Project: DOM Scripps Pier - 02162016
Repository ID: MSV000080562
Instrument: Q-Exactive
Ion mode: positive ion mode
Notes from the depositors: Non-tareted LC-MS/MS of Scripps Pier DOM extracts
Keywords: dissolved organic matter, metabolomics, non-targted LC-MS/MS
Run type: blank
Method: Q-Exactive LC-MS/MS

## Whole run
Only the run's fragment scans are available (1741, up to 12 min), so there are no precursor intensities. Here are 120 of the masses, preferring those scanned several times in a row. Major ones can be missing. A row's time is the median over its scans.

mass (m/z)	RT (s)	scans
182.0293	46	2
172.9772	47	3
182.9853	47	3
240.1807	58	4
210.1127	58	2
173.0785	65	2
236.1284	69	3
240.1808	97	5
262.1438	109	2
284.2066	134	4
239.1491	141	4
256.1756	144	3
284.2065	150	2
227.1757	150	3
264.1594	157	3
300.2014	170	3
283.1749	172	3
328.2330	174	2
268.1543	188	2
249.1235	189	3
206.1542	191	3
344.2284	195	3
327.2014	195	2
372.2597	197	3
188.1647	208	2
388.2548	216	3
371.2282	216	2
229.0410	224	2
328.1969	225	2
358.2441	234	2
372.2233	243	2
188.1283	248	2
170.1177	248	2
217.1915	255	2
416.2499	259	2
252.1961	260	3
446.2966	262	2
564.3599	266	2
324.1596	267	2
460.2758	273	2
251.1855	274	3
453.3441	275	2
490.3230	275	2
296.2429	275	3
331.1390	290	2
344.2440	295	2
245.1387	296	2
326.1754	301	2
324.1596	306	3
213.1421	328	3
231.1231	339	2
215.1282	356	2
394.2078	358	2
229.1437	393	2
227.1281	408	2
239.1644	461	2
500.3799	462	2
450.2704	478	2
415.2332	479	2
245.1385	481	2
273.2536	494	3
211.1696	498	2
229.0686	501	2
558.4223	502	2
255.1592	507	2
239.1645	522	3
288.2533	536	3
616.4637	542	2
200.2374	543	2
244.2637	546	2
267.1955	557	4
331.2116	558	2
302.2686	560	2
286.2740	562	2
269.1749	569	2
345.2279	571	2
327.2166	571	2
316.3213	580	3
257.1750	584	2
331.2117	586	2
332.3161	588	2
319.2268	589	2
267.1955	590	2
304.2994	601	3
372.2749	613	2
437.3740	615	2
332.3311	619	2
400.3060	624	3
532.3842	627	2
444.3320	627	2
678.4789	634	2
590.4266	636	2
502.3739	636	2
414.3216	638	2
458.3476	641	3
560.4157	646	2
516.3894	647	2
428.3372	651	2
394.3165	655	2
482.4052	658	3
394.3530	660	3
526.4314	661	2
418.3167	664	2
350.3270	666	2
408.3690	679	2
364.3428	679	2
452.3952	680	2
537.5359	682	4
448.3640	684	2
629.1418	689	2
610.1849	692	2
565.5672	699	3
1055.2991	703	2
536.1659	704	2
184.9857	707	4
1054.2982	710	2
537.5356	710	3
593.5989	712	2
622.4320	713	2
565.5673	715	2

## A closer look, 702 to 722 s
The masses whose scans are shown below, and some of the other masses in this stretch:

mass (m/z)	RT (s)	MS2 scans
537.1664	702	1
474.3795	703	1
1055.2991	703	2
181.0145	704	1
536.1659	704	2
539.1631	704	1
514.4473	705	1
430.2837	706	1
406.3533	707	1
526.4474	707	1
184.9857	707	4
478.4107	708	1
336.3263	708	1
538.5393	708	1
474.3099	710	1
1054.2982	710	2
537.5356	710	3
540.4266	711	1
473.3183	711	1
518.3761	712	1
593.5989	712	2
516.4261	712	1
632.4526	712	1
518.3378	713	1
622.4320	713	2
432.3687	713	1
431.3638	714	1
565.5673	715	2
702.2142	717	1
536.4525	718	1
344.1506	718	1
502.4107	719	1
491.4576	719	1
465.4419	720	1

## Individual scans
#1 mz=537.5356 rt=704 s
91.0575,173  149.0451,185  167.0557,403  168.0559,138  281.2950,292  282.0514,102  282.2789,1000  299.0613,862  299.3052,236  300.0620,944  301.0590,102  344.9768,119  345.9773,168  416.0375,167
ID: C34H69N2O2+; most likely C34H68N2O2 as [M+H]+. No structure assigned. Some main peaks are unassigned, so the spectrum may be mixed.

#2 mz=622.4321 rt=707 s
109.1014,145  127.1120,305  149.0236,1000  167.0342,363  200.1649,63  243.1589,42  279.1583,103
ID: Fragments with one fitting formula: 127.1120 C8H15O+, 109.1014 C8H13+.

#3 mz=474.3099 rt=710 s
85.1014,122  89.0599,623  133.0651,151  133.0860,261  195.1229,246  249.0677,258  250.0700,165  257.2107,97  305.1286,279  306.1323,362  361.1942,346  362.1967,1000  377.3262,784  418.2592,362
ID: Ion formula probably C21H48NO8S+. This scan alone may not settle the call.

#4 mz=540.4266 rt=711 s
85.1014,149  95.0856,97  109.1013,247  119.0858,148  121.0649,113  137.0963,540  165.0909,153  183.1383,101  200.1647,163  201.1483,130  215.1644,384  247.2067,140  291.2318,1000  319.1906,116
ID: Ion formula probably C31H58NO6+.
Assigned peaks: 291.2318 = C19H31O2+ | 247.2067 = C17H27O+ | 215.1644 = C12H23O3+ | 201.1483 = C11H21O3+ | 200.1647 = C11H22NO2+ | 183.1383 = C11H19O2+ | 165.0909 = C10H13O2+ | 137.0963 = C9H13O+ | 121.0649 = C8H9O+ | 119.0858 = C9H11+ | 109.1013 = C8H13+ | 95.0856 = C7H11+ | 85.1014 = C6H13+

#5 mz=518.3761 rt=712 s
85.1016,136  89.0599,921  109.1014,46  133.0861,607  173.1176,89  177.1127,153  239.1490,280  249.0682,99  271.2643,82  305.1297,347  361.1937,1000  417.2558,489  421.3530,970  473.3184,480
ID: Precursor loses C2H7N to 473.3184. Fragments with one fitting formula: 173.1176 C9H17O3+, 133.0861 C6H13O3+, 89.0599 C4H9O2+, 85.1016 C6H13+. Possible markers: 133.0861 (polyethylene glycol unit), 89.0599 (polyethylene glycol unit).

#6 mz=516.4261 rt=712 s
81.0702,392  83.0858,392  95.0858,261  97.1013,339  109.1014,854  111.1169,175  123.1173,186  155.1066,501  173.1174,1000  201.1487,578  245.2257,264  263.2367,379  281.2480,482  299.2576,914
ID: C29H58NO6+; most likely C29H54O6 as [M+NH4]+. No structure assigned.
Assigned peaks: 299.2576 = C18H35O3+ | 281.2480 = C18H33O2+ | 263.2367 = C18H31O+ | 201.1487 = C11H21O3+ | 173.1174 = C9H17O3+ | 155.1066 = C9H15O2+ | 123.1173 = C9H15+ | 111.1169 = C8H15+ | 109.1014 = C8H13+ | 97.1013 = C7H13+ | 95.0858 = C7H11+ | 83.0858 = C6H11+ | 81.0702 = C6H9+

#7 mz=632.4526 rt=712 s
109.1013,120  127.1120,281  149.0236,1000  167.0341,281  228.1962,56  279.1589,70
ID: Formula candidates: C37H62NO7+ 0.87. Under C37H62NO7+: fragment formulas: 279.1589 C16H23O4+, 228.1962 C13H26NO2+, 167.0341 C8H7O4+, 149.0236 C8H5O3+, 127.1120 C8H15O+, 109.1013 C8H13+.

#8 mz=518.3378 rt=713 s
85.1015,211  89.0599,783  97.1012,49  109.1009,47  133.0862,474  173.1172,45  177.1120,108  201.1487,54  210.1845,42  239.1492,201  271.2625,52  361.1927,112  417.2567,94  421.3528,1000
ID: [M+NH4]+ of C23H48O9S; a weak lead is CCCCCCCCCCCCCOCCOCCOCCOCCOCCOS(=O)(=O)O or something close to it. Class: Organic sulfuric acids and derivatives.
Assigned peaks: 421.3528 = C23H49O6+ | 239.1492 = C10H23O6+ | 201.1487 = C11H21O3+ | 177.1120 = C8H17O4+ | 173.1172 = C9H17O3+ | 133.0862 = C6H13O3+ | 109.1009 = C8H13+ | 97.1012 = C7H13+ | 89.0599 = C4H9O2+ | 85.1015 = C6H13+

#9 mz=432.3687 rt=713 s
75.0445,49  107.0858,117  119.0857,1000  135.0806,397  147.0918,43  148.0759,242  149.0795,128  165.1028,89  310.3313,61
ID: Ion formula probably C27H47N2O2+. The selected precursor is its M+1 isotope peak.

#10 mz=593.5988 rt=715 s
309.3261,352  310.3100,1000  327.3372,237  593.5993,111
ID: [M+H]+ of C38H76N2O2; probably CCCCCCCCCCCCCCCCCC(=O)NCCNC(=O)CCCCCCCCCCCCCCCCC or a near isomer. Class: Fatty Acyls.
Assigned peaks: 593.5993 = C38H77N2O2+ precursor | 327.3372 = C20H43N2O+ | 310.3100 = C20H40NO+ | 309.3261 = C20H41N2+

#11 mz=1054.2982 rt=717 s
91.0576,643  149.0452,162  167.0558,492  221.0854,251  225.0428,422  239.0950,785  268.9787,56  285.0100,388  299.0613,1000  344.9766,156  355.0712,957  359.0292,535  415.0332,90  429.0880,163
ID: Likely siloxane background ion.

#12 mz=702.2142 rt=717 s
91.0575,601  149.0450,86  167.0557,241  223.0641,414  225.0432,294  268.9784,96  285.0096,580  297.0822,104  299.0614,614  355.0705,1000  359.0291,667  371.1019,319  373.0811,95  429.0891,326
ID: Likely siloxane background ion.

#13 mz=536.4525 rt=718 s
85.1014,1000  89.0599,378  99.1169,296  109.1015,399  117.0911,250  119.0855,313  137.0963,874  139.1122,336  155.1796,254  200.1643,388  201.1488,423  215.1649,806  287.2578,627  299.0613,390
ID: Ion formula probably C29H62NO7+.
Assigned peaks: 287.2578 = C17H35O3+ | 215.1649 = C12H23O3+ | 201.1488 = C11H21O3+ | 200.1643 = C11H22NO2+ | 155.1796 = C11H23+ | 139.1122 = C9H15O+ | 137.0963 = C9H13O+ | 119.0855 = C9H11+ | 117.0911 = C6H13O2+ | 109.1015 = C8H13+ | 99.1169 = C7H15+ | 85.1014 = C6H13+

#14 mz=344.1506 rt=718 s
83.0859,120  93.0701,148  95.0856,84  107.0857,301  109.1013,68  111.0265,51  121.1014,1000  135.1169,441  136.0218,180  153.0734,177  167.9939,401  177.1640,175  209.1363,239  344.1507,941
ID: Formula candidates: C20H26NS2+ 0.84. Top candidate: [M+H]+ of C20H25NS2. Under C20H26NS2+: peaks explained: 209.1363 C13H21S+, 177.1640 C13H21+, 167.9939 C7H6NS2+, 153.0734 C9H13S+, 136.0218 C7H6NS+, 135.1169 C10H15+, 121.1014 C9H13+, 111.0265 C6H7S+, 109.1013 C8H13+, 107.0857 C8H11+, 95.0856 C7H11+, 93.0701 C7H9+, 83.0859 C6H11+.

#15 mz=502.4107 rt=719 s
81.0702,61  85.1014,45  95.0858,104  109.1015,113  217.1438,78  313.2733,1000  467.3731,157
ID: Ion formula probably C28H56NO6+.
Assigned peaks: 467.3731 = C28H51O5+ | 313.2733 = C19H37O3+ | 217.1438 = C11H21O4+ | 109.1015 = C8H13+ | 95.0858 = C7H11+ | 85.1014 = C6H13+ | 81.0702 = C6H9+

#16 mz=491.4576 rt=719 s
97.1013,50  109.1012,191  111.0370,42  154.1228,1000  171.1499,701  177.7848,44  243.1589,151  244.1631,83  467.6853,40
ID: C31H59N2O2+; most likely C31H58N2O2 as [M+H]+. No structure assigned.
Assigned peaks: 171.1499 = C9H19N2O+ | 154.1228 = C9H16NO+ | 109.1012 = C8H13+ | 97.1013 = C7H13+

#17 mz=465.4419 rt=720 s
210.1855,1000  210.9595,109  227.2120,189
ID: The ion is C29H57N2O2+.
Assigned peaks: 227.2120 = C13H27N2O+ | 210.1855 = C13H24NO+

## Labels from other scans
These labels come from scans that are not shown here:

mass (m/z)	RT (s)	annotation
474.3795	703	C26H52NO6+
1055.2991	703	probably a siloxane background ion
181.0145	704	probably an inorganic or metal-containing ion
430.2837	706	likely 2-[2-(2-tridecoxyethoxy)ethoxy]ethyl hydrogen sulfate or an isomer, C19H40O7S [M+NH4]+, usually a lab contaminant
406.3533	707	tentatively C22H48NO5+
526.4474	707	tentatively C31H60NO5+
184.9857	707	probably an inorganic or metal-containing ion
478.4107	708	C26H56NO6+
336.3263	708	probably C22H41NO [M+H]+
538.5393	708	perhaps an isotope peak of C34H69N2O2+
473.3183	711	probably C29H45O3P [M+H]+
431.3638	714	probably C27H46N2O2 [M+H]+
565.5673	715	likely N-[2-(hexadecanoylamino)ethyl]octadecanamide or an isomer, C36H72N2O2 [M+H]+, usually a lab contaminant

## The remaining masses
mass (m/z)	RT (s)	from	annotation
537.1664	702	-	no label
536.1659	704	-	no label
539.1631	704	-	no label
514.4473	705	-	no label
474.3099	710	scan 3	tentatively C21H48NO8S+
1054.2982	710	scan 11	probably a siloxane background ion
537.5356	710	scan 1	probably C34H68N2O2 [M+H]+ (the spectrum may be mixed)
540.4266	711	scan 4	tentatively C31H58NO6+
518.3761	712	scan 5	no label
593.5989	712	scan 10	likely CCCCCCCCCCCCCCCCCC(=O)NCCNC(=O)CCCCCCCCCCCCCCCCC or an isomer, C38H76N2O2 [M+H]+, usually a lab contaminant
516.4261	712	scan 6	probably C29H54O6 [M+NH4]+
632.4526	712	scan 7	no label
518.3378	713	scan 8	tentatively CCCCCCCCCCCCCOCCOCCOCCOCCOCCOS(=O)(=O)O or an isomer, C23H48O9S [M+NH4]+, usually a lab contaminant
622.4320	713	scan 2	no label
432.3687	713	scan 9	perhaps an isotope peak of C27H47N2O2+
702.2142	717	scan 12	probably a siloxane background ion
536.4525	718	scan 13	tentatively C29H62NO7+
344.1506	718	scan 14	no label
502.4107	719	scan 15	tentatively C28H56NO6+
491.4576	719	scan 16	probably C31H58N2O2 [M+H]+
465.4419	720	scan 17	C29H57N2O2+